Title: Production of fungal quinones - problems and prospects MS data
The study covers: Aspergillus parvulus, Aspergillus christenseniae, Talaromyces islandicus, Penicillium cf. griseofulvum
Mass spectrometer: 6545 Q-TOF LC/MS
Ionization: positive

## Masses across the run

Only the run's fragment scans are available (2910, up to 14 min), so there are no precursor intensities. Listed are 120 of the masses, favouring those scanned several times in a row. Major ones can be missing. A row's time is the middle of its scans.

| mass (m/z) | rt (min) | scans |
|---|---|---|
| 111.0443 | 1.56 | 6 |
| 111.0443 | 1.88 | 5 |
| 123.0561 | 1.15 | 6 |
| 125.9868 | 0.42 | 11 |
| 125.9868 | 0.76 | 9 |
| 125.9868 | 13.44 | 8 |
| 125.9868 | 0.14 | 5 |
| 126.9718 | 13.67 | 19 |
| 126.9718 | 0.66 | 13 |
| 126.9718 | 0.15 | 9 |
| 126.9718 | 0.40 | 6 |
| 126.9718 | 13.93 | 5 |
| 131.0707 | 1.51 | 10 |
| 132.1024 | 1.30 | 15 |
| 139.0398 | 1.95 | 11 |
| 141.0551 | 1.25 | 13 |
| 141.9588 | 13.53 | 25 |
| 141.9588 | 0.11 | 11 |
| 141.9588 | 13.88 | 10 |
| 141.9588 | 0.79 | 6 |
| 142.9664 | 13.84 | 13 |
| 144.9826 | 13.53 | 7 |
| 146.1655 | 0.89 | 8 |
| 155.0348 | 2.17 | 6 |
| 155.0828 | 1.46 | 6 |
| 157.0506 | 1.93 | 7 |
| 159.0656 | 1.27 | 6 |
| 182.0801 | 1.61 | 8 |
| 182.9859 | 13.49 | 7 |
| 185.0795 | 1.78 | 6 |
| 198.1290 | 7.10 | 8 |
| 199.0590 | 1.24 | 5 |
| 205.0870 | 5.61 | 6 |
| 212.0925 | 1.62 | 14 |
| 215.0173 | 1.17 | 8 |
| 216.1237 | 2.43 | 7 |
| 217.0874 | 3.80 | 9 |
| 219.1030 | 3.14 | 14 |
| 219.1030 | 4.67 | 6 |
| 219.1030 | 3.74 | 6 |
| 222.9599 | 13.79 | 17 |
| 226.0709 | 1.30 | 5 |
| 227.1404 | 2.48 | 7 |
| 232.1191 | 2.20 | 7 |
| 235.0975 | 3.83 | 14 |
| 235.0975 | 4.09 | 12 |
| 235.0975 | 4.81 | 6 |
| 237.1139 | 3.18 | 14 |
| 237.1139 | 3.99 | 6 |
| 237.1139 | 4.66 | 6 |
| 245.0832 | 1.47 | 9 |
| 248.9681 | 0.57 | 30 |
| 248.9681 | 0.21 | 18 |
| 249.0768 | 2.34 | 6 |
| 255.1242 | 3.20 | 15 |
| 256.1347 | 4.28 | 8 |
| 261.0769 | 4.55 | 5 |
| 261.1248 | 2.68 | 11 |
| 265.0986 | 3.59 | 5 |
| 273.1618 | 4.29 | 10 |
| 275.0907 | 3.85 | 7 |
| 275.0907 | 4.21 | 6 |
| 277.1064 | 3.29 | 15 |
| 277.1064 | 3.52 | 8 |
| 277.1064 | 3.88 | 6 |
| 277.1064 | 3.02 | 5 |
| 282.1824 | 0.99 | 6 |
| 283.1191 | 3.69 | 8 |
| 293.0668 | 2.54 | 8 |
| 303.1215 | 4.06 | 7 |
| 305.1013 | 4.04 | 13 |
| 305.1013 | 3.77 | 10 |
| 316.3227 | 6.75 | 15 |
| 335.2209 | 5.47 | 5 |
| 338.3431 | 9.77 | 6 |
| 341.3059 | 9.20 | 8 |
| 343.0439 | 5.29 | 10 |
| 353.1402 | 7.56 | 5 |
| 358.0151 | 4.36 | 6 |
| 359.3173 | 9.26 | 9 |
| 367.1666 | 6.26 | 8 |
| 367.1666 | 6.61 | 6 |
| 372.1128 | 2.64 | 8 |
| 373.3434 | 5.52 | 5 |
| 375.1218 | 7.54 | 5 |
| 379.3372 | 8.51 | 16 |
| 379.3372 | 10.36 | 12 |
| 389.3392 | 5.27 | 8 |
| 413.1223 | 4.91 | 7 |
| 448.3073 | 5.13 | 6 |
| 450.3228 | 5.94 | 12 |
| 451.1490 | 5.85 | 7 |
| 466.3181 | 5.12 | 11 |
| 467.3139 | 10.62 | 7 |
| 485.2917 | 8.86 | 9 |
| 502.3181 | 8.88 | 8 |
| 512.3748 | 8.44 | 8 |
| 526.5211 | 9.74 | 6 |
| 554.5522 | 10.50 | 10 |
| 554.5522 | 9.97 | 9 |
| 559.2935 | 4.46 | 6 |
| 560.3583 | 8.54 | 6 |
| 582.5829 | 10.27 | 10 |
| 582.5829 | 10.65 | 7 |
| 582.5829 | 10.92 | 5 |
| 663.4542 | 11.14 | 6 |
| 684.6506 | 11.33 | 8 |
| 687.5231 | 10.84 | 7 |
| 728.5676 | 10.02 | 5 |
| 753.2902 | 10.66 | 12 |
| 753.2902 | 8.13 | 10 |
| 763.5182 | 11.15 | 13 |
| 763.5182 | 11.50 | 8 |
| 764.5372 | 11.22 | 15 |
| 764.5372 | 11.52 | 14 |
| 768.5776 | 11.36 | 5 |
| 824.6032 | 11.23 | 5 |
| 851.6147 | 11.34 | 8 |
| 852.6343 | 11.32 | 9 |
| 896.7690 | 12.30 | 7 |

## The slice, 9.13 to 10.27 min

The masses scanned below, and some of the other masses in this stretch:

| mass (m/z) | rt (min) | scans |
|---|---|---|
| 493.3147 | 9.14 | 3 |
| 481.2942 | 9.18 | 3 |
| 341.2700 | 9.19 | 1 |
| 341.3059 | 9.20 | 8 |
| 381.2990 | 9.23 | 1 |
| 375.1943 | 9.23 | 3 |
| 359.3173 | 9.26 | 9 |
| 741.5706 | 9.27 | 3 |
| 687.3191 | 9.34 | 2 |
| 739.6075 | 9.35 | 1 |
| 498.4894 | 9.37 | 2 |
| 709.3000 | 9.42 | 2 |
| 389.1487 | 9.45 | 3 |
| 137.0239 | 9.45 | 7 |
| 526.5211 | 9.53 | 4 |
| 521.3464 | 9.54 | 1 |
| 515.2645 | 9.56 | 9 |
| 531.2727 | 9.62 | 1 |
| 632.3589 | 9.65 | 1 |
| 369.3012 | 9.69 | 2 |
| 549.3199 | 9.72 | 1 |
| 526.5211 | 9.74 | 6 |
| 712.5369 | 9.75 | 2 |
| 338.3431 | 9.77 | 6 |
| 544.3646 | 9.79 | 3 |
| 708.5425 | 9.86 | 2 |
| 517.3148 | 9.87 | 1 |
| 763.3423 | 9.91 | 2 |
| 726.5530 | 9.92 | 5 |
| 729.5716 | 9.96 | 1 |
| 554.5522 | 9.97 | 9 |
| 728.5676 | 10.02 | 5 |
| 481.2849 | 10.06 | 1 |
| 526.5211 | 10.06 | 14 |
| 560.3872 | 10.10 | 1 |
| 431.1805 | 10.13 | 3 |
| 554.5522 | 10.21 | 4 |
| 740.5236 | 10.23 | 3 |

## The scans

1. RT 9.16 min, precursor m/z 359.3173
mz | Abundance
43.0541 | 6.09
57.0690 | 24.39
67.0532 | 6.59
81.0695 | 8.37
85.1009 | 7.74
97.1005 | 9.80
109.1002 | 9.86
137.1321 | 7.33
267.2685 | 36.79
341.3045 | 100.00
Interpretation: Level 3: C21H42O4 | [M+H]+ | MG 18:0 or isomer. Compound class: monoacylglycerol.
Peak assignments: 57.0690: C4H9+; 67.0532: C5H7+; 81.0695: C6H9+; 85.1009: C6H13+; 97.1005: C7H13+; 109.1002: C8H13+; 137.1321: C10H17+; 267.2685: C18H35O+ loss of C3H8O3; 341.3045: C21H41O3+ loss of H2O

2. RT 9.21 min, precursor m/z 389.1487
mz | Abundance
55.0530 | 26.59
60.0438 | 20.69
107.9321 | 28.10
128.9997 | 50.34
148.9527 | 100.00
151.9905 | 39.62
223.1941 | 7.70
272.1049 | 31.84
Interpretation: The ion is C21H22N2NaO4+. Another ion of the same compound would help confirm this. Much of the strong signal is not assigned to this ion.

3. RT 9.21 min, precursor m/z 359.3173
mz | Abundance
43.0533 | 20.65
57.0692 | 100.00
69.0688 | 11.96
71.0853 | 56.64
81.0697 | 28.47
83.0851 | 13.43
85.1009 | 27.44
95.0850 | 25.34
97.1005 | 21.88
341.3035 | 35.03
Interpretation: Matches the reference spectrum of MG 18:0: C21H42O4, ion [M+H]+. Belongs to monoacylglycerol.
Peak assignments: 57.0692: C4H9+; 69.0688: C5H9+; 71.0853: C5H11+; 81.0697: C6H9+; 83.0851: C6H11+; 85.1009: C6H13+; 95.0850: C7H11+; 97.1005: C7H13+; 341.3035: C21H41O3+ loss of H2O

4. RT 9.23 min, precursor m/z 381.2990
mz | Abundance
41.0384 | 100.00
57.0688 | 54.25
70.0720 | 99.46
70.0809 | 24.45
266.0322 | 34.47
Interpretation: Elutes with scan 3, and together they fit one molecule, C21H42O4, as [M+H]+ there and [M+Na]+ here. The ion is then C21H42NaO4+.

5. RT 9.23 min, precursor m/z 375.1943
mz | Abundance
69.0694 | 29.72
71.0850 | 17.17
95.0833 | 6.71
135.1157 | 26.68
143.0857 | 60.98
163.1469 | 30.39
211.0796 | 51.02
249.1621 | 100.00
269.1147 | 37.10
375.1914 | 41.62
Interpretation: The ion is C23H28NaO3+. Another ion of the same compound would help confirm this. (p = 0.94).
Peak assignments: 69.0694: C5H9+; 71.0850: C5H11+; 135.1157: C10H15+; 143.0857: C11H11+; 163.1469: C12H19+; 249.1621: C19H21+; 269.1147: C15H18NaO3+; 375.1914: C23H28NaO3+ (precursor)

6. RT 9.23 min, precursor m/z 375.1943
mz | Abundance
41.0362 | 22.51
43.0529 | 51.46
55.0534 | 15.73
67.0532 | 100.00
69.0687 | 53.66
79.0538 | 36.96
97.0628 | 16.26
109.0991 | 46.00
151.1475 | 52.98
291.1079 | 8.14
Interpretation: Ion C23H28NaO3+, likely [M+Na]+ of C23H28O3; structure open. Another ion of the same compound would help confirm this. (p = 0.71).
Peak assignments: 55.0534: C4H7+; 67.0532: C5H7+; 69.0687: C5H9+; 79.0538: C6H7+; 97.0628: C4H10NaO+; 151.1475: C11H19+

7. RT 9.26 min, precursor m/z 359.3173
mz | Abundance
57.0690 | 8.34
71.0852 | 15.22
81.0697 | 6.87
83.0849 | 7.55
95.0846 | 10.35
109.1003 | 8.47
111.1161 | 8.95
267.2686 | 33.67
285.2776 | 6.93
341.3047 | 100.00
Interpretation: C21H42O4, [M+H]+: MG 18:0 or an isomer (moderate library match). Branching and the place of the chain on the backbone are not determined. (monoacylglycerol).
Peak assignments: 57.0690: C4H9+; 71.0852: C5H11+; 81.0697: C6H9+; 83.0849: C6H11+; 95.0846: C7H11+; 109.1003: C8H13+; 111.1161: C8H15+; 267.2686: C18H35O+ loss of C3H8O3; 285.2776: C18H37O2+ loss of C3H6O2; 341.3047: C21H41O3+ loss of H2O

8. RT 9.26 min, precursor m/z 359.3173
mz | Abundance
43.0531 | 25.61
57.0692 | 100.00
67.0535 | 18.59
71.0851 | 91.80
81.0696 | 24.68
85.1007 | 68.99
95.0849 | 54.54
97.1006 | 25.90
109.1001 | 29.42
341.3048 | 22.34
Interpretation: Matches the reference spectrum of MG 18:0: C21H42O4, ion [M+H]+. Belongs to monoacylglycerol.
Peak assignments: 57.0692: C4H9+; 67.0535: C5H7+; 71.0851: C5H11+; 81.0696: C6H9+; 85.1007: C6H13+; 95.0849: C7H11+; 97.1006: C7H13+; 109.1001: C8H13+; 341.3048: C21H41O3+ loss of H2O

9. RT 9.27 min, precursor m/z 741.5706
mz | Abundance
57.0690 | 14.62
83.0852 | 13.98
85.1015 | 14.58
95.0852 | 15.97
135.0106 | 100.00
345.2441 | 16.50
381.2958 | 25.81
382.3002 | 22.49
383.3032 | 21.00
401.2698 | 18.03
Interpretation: Fragments with one fitting formula: 95.0852 C7H11+, 85.1015 C6H13+, 83.0852 C6H11+, 57.0690 C4H9+.

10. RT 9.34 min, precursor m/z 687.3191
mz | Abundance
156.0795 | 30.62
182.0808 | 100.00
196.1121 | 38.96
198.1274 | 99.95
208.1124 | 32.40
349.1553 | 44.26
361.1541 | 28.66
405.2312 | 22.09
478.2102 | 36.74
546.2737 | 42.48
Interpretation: Fragments with one fitting formula: 156.0795 C11H10N+.

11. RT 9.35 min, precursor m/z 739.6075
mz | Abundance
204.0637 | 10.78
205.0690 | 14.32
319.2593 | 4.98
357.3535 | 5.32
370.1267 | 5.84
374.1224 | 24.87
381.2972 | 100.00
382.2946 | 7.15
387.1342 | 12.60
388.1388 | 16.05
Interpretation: Probably MG 18:0, C21H42O4, as [2M+Na]+. Another ion of the same compound would help confirm this. (p = 0.90).
Peak assignments: 205.0690: C8H13O6+; 319.2593: C19H36NaO2+

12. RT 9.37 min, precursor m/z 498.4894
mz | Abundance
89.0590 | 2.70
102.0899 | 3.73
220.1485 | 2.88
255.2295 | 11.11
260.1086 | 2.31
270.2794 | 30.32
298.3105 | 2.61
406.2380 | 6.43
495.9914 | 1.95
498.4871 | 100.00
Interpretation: Ion formula probably C31H64NO3+. (p = 0.89). Class: Fatty Acyls. A better scan would help confirm this.
Chance of each structure for C31H63NO3 [M+H]+: CCCCCCCCCCCCCC(=O)OCCN(CCO)CCCCCCCCCCCCC (in silico) (0.13); none of these (0.87)
Peak assignments: 270.2794: C17H36NO+; 298.3105: C19H40NO+; 498.4871: C31H64NO3+ (precursor)

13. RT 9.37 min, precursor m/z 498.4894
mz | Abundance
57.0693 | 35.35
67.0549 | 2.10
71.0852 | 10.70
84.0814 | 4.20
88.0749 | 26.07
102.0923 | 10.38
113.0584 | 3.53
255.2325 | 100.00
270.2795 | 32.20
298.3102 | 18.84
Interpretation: The ion is C31H64NO3+. (p = 0.91). Class: Fatty Acyls.
Chance of each structure for C31H63NO3 [M+H]+: CCCCCCCCCCCCCC(=O)OCCN(CCO)CCCCCCCCCCCCC (in silico) (0.16); none of these (0.84)
Peak assignments: 57.0693: C4H9+; 71.0852: C5H11+; 84.0814: C5H10N+; 88.0749: C4H10NO+; 270.2795: C17H36NO+; 298.3102: C19H40NO+

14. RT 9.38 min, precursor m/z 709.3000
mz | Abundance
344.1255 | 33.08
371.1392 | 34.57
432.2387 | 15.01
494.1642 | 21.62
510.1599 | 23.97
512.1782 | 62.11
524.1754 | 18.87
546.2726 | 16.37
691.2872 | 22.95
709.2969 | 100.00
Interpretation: Unknown.

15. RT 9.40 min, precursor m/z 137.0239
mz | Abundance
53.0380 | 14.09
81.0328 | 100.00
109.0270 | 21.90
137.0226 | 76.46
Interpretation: Ion C7H5O3+, likely [M+H]+ of C7H4O3; structure open. (p = 0.73).
Chance of each structure for C7H4O3 [M+H]+: 3,4-dioxocyclohexa-1,5-diene-1-carbaldehyde, O=CC1=CC(=O)C(=O)C=C1 (0.26); 2-oxabicyclo[4.2.0]octa-1(6),3-diene-5,8-dione, O=C1Cc2c1occc2=O (0.05); furo[3,2-c]pyran-4-one, O=c1occc2occc12 (0.05); none of these (0.64)
Peak assignments: 53.0380: C4H5+ loss of C3O3; 81.0328: C5H5O+ loss of C2O2; 137.0226: C7H5O3+ (precursor)

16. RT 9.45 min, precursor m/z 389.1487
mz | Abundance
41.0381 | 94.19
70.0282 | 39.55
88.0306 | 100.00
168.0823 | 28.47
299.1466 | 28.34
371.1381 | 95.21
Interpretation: Ion C21H22N2NaO4+, likely [M+Na]+ of C21H22N2O4; structure open. Another ion of the same compound would help confirm this. (p = 0.87).
Peak assignments: 41.0381: C3H5+; 70.0282: C3H4NO+; 88.0306: C7H4+•

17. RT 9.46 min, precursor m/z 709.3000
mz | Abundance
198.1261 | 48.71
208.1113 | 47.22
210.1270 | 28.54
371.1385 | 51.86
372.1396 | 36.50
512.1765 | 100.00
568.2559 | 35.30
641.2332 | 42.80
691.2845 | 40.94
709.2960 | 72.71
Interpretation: Mass differences fit H2O to 691.2845, C5H8 to 641.2332.

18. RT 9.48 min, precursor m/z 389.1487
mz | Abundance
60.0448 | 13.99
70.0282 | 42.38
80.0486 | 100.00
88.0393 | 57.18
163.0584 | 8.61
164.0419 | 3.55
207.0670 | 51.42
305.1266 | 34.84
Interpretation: Ion formula probably C21H22N2NaO4+. A better scan would help confirm this. (p = 0.69).
Peak assignments: 60.0448: C2H6NO+; 70.0282: C3H4NO+; 80.0486: C5H6N+; 88.0393: C3H6NO2+; 207.0670: C14H9NO+•

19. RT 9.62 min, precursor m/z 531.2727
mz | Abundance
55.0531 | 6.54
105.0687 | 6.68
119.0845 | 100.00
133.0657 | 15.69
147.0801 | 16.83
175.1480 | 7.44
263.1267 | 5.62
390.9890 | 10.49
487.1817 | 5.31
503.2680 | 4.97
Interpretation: Fragments with one fitting formula: 119.0845 C9H11+, 105.0687 C8H9+.

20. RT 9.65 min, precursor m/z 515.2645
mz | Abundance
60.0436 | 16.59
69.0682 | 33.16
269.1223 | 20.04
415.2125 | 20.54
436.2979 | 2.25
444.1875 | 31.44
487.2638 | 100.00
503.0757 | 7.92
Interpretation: Mass differences fit CO to 487.2638. Fragments with one fitting formula: 60.0436 C2H6NO+.

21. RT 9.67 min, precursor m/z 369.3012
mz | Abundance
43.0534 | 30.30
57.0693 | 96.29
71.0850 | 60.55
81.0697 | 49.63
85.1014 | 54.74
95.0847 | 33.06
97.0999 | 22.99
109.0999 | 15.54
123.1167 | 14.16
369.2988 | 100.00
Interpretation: The ion is C22H41O4+. (p = 0.96).
Chance of each structure for C22H40O4 [M+H]+: [(3S)-2-oxooxolan-3-yl] octadecanoate, CCCCCCCCCCCCCCCCCC(=O)OC1CCOC1=O (0.10); none of these (0.90)
Peak assignments: 43.0534: C3H7+; 57.0693: C4H9+; 71.0850: C5H11+; 81.0697: C6H9+; 85.1014: C6H13+; 95.0847: C7H11+; 97.0999: C7H13+; 109.0999: C8H13+; 123.1167: C9H15+; 369.2988: C22H41O4+ (precursor)

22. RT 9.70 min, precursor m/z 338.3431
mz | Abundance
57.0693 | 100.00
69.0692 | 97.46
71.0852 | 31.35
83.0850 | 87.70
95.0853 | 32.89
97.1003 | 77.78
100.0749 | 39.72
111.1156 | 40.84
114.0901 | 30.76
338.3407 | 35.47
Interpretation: [M+H]+ of FA 22:1 amide, C22H43NO; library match, given at the level the spectrum supports. Belongs to fatty acid amide.
Peak assignments: 57.0693: C4H9+; 69.0692: C5H9+; 71.0852: C5H11+; 83.0850: C6H11+; 95.0853: C7H11+; 97.1003: C7H13+; 100.0749: C5H10NO+; 111.1156: C8H15+; 114.0901: C6H12NO+; 338.3407: C22H44NO+ (precursor)

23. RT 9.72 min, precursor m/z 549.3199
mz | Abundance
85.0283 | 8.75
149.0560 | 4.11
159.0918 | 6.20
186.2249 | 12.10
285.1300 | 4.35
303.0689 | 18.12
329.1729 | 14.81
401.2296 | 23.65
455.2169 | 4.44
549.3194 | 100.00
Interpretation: Ion formula probably C32H46NaO6+. Another ion of the same compound would help confirm this. (p = 0.71).
Peak assignments: 85.0283: C4H5O2+; 149.0560: C7H10NaO2+; 285.1300: C12H22NaO6+; 549.3194: C32H46NaO6+ (precursor)

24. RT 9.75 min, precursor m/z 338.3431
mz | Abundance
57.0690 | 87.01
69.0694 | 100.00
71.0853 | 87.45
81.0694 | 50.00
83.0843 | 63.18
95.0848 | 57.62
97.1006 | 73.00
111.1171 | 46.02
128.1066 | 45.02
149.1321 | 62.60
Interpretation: Probably FA 22:1 amide, C22H43NO, as [M+H]+. (p = 0.90).
Peak assignments: 57.0690: C4H9+; 69.0694: C5H9+; 71.0853: C5H11+; 81.0694: C6H9+; 83.0843: C6H11+; 95.0848: C7H11+; 97.1006: C7H13+; 111.1171: C8H15+; 128.1066: C7H14NO+; 149.1321: C11H17+

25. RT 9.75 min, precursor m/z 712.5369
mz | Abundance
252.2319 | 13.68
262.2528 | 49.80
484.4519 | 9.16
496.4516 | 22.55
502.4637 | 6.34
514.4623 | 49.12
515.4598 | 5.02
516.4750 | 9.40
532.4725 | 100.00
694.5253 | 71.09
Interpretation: [M+H]+ of HexCer 34:3;O3, C40H73NO9. (p = 0.96).
Peak assignments: 252.2319: C16H30NO+; 262.2528: C18H32N+; 484.4519: C33H58NO+; 514.4623: C34H60NO2+; 515.4598: C38H59+; 516.4750: C34H62NO2+; 532.4725: C34H62NO3+; 694.5253: C40H72NO8+ loss of H2O

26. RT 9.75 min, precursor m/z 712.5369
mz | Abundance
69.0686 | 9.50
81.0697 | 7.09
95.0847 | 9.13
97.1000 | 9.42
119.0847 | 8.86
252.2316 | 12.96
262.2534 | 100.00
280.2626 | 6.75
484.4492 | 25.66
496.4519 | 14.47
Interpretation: Probably HexCer 34:3;O3, C40H73NO9, as [M+H]+. (p = 0.84).
Peak assignments: 81.0697: C6H9+; 95.0847: C7H11+; 97.1000: C7H13+; 119.0847: C9H11+; 252.2316: C16H30NO+; 262.2534: C18H32N+; 280.2626: C18H34NO+; 484.4492: C33H58NO+

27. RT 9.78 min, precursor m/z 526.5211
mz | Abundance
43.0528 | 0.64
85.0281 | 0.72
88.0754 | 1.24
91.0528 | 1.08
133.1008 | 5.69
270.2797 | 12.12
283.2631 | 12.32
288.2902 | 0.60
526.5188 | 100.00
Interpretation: Ion formula probably C33H68NO3+. (p = 0.79).
Chance of each structure for C33H67NO3 [M+H]+: CCCCCCCCCCCCCCCC(=O)OCCN(CCO)CCCCCCCCCCCCC (in silico) (0.13); none of these (0.87)
Peak assignments: 85.0281: C4H5O2+; 88.0754: C4H10NO+; 133.1008: C10H13+; 270.2797: C17H36NO+; 283.2631: C18H35O2+; 288.2902: C17H38NO2+; 526.5188: C33H68NO3+ (precursor)

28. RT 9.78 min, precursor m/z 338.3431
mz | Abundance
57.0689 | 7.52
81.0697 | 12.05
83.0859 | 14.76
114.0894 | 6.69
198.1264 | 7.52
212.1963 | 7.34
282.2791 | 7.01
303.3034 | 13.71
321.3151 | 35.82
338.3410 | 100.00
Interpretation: Tentatively the lipid FA 22:1 amide (C22H43NO, [M+H]+). (p = 0.56).
Peak assignments: 57.0689: C4H9+; 81.0697: C6H9+; 83.0859: C6H11+; 282.2791: C18H36NO+ loss of C4H8; 303.3034: C22H39+ loss of H2O + NH3; 321.3151: C22H41O+ loss of NH3; 338.3410: C22H44NO+ (precursor)

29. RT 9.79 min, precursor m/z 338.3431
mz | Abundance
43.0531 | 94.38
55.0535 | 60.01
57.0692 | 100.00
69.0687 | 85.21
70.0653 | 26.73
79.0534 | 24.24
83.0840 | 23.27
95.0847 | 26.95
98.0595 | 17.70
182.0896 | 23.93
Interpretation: Tentatively the lipid FA 22:1 amide (C22H43NO, [M+H]+). A better scan would help confirm this. (p = 0.52).
Peak assignments: 55.0535: C4H7+; 57.0692: C4H9+; 69.0687: C5H9+; 70.0653: C4H8N+; 79.0534: C6H7+; 95.0847: C7H11+; 98.0595: C5H8NO+

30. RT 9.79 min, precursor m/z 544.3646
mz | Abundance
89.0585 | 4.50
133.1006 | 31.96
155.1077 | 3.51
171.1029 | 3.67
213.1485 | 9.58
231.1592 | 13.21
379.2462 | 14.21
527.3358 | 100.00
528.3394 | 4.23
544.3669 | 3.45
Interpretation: Ion formula probably C32H50NO6+. A better scan would help confirm this. (p = 0.73).
Peak assignments: 133.1006: C10H13+; 213.1485: C12H21O3+; 231.1592: C12H23O4+; 379.2462: C22H35O5+; 527.3358: C32H47O6+ loss of NH3; 544.3669: C32H50NO6+ (precursor)

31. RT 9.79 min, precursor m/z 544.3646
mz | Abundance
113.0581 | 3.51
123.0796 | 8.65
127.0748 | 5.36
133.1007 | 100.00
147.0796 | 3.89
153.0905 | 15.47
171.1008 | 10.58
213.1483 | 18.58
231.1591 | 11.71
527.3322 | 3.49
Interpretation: Ion formula probably C32H50NO6+. (p = 0.69).
Peak assignments: 123.0796: C8H11O+; 127.0748: C7H11O2+; 133.1007: C10H13+; 153.0905: C9H13O2+; 171.1008: C9H15O3+; 213.1483: C12H21O3+; 231.1591: C12H23O4+

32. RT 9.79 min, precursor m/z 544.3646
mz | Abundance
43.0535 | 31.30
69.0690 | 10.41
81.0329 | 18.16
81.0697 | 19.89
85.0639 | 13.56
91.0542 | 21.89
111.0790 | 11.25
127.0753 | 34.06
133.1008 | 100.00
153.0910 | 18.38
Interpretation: Ion formula probably C32H50NO6+. (p = 0.75).
Peak assignments: 43.0535: C3H7+; 69.0690: C5H9+; 81.0329: C5H5O+; 81.0697: C6H9+; 85.0639: C5H9O+; 91.0542: C7H7+; 127.0753: C7H11O2+; 133.1008: C10H13+; 153.0910: C9H13O2+

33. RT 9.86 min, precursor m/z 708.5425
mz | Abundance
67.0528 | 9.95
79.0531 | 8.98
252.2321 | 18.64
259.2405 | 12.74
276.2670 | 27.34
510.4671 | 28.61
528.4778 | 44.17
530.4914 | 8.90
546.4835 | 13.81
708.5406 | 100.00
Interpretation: Tentatively the lipid HexCer 35:4;O2 (C41H73NO8, [M+H]+). (p = 0.58).
Peak assignments: 79.0531: C6H7+; 252.2321: C16H30NO+; 259.2405: C19H31+; 276.2670: C19H34N+; 510.4671: C35H60NO+; 528.4778: C35H62NO2+; 530.4914: C35H64NO2+; 708.5406: C41H74NO8+ (precursor)

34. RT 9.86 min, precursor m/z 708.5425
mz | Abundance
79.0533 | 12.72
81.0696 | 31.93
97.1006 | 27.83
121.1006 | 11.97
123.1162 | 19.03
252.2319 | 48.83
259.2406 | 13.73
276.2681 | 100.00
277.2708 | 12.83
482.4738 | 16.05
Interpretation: Ion C41H74NO8+, likely [M+H]+ of C41H73NO8; structure open. (p = 0.71).
Peak assignments: 79.0533: C6H7+; 81.0696: C6H9+; 97.1006: C7H13+; 121.1006: C9H13+; 123.1162: C9H15+; 252.2319: C16H30NO+; 259.2406: C19H31+; 276.2681: C19H34N+

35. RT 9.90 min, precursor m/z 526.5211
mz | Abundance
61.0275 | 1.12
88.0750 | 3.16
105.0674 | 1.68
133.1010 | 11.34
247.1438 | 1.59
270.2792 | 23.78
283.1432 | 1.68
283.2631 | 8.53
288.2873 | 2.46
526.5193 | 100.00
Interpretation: Ion formula probably C33H68NO3+. (p = 0.79).
Chance of each structure for C33H67NO3 [M+H]+: CCCCCCCCCCCCCCCC(=O)OCCN(CCO)CCCCCCCCCCCCC (in silico) (0.13); none of these (0.87)
Peak assignments: 61.0275: C2H5O2+; 88.0750: C4H10NO+; 133.1010: C10H13+; 270.2792: C17H36NO+; 283.2631: C18H35O2+; 288.2873: C17H38NO2+; 526.5193: C33H68NO3+ (precursor)

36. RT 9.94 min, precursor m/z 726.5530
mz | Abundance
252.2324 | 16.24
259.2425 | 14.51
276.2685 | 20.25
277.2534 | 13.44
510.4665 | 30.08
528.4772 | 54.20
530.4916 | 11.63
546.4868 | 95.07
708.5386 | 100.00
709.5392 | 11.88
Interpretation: Probably HexCer 35:3;O3, C41H75NO9, as [M+H]+. (p = 0.87).
Peak assignments: 252.2324: C16H30NO+; 259.2425: C19H31+; 276.2685: C19H34N+; 528.4772: C35H62NO2+; 530.4916: C35H64NO2+; 546.4868: C35H64NO3+; 708.5386: C41H74NO8+ loss of H2O

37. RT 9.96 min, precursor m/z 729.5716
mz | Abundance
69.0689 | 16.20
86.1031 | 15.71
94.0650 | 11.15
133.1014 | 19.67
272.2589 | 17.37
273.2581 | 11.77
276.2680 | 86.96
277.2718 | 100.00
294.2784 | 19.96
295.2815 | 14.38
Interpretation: Ion formula probably C41H78NO9+. (p = 0.89) Class: Sphingolipids. The selected precursor is its M+1 isotope peak.

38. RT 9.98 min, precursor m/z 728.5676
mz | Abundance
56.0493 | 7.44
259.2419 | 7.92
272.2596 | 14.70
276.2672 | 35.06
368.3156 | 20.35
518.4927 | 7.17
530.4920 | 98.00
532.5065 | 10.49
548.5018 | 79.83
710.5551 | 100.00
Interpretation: Ion C41H78NO9+, likely [M+H]+ of C41H77NO9; structure open. (p = 0.93). Class: Sphingolipids.
Peak assignments: 56.0493: C3H6N+; 259.2419: C19H31+; 276.2672: C19H34N+; 368.3156: C22H42NO3+; 518.4927: C34H64NO2+; 530.4920: C35H64NO2+; 532.5065: C35H66NO2+; 548.5018: C35H66NO3+; 710.5551: C41H76NO8+ loss of H2O

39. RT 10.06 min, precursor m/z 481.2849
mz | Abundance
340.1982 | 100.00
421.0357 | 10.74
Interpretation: Ion formula probably C28H43NaO3P+. Another ion of the same compound would help confirm this.

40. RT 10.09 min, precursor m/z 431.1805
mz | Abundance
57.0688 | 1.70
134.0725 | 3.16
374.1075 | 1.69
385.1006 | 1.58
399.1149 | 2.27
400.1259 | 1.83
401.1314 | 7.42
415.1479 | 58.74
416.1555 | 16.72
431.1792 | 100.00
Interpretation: Tentatively CC(C)(C)c1ccc2oc(-c3ccc(-c4nc5cc(C(C)(C)C)ccc5o4)s3)nc2c1 (C26H26N2O2S, [M+H]+). (p = 0.58). Class: Benzoxazoles.
Chance of each structure for C26H26N2O2S [M+H]+: CC(C)(C)c1ccc2oc(-c3ccc(-c4nc5cc(C(C)(C)C)ccc5o4)s3)nc2c1 (0.58); CC1(C)CCN2CCC(C)(C)c3c2c1cc1cc(-c2nc4ccccc4s2)c(=O)oc31 (0.05); none of these (0.37)
Peak assignments: 401.1314: C24H21N2O2S+ loss of C2H6; 415.1479: C25H23N2O2S+ loss of CH4; 416.1555: C25H24N2O2S+•; 431.1792: C26H27N2O2S+ (precursor)

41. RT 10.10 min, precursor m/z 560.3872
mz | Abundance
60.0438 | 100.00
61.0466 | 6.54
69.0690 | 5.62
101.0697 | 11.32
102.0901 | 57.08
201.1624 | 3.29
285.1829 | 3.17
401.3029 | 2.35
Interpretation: Fragments with one fitting formula: 101.0697 C4H9N2O+, 69.0690 C5H9+, 60.0438 C2H6NO+. Tentative formulas, best first: C35H50N3O3+, score 0.30.

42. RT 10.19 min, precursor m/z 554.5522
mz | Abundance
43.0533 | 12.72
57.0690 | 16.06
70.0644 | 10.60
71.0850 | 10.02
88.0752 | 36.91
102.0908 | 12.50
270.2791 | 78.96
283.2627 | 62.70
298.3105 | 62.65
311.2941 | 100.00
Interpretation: The ion is C35H72NO3+. (p = 0.99).
Peak assignments: 43.0533: C3H7+; 57.0690: C4H9+; 71.0850: C5H11+; 270.2791: C17H36NO+; 283.2627: C18H35O2+; 298.3105: C19H40NO+; 311.2941: C20H39O2+

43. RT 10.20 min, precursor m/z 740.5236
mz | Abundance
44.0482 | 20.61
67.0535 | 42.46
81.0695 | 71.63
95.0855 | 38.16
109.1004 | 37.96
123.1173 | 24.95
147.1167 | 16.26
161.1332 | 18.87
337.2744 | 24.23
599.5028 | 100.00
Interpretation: PE 36:4, C41H74NO8P, [M+H]+; phosphatidylethanolamine by its class-specific fragments. Sum composition; the individual chains are not resolved.
Peak assignments: 67.0535: C5H7+; 81.0695: C6H9+; 95.0855: C7H11+; 109.1004: C8H13+; 123.1173: C9H15+; 147.1167: C11H15+; 599.5028: C39H67O4+

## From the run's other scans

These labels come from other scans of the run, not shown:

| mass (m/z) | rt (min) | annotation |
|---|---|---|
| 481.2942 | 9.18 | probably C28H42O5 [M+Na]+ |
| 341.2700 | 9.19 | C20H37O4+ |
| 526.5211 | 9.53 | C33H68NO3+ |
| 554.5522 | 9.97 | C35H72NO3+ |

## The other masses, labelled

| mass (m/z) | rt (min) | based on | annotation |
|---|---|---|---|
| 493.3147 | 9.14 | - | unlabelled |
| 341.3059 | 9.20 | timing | probably [M+H-H2O]+ of the molecule that gives 359.3173 (putatively MG 18:0) |
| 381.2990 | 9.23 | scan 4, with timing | probably [M+Na]+ of the molecule that gives 359.3173 (putatively MG 18:0) |
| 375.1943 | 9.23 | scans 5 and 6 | probably C23H28O3 [M+Na]+ |
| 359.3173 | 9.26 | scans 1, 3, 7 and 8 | putatively MG 18:0, C21H42O4 [M+H]+ |
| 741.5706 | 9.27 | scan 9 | unlabelled |
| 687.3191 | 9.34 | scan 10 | unlabelled |
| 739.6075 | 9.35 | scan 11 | likely MG 18:0, C21H42O4 [2M+Na]+ |
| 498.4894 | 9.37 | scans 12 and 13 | tentatively C31H64NO3+ |
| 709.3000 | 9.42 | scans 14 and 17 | unlabelled |
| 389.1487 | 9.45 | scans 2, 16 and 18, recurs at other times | probably C21H22N2O4 [M+Na]+ (perhaps background, or a peak's tail) |
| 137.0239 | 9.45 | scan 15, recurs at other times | probably C7H4O3 [M+H]+ (perhaps background, or a peak's tail) |
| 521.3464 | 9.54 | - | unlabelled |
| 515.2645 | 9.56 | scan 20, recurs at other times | unlabelled (perhaps background, or a peak's tail) |
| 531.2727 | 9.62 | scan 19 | unlabelled |
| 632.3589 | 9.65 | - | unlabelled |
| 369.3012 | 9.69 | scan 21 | C22H41O4+ |
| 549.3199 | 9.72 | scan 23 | tentatively C32H46NaO6+ |
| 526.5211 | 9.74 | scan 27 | tentatively C33H68NO3+ |
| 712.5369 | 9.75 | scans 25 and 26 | HexCer 34:3;O3, C40H73NO9 [M+H]+ |
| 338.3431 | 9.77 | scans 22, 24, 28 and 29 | putatively FA 22:1 amide, C22H43NO [M+H]+, usually a lab contaminant |
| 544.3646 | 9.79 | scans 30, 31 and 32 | tentatively C32H50NO6+ |
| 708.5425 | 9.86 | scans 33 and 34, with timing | tentatively HexCer 35:4;O2, C41H73NO8 [M+H]+, though it may just be [M+H-H2O]+ of the molecule that gives 726.5530 (likely HexCer 35:3;O3) |
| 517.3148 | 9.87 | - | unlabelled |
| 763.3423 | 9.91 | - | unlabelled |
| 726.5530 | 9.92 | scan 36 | likely HexCer 35:3;O3, C41H75NO9 [M+H]+ |
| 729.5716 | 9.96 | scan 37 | perhaps an isotope peak of C41H78NO9+ |
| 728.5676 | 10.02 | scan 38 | probably C41H77NO9 [M+H]+ |
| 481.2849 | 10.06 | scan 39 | tentatively C28H43NaO3P+ |
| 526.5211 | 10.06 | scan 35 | tentatively C33H68NO3+ |
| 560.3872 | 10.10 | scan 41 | unlabelled |
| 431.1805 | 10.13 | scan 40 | tentatively CC(C)(C)c1ccc2oc(-c3ccc(-c4nc5cc(C(C)(C)C)ccc5o4)s3)nc2c1, C26H26N2O2S [M+H]+, usually a lab contaminant |
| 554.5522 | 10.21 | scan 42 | C35H72NO3+ |
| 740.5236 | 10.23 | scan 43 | PE 36:4, C41H74NO8P [M+H]+ |

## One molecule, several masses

- At 9.26 min, 3 masses probably come from one molecule, putatively MG 18:0 (C21H42O4): 359.3173 [M+H]+, 381.2990 [M+Na]+ and 341.3059 [M+H-H2O]+.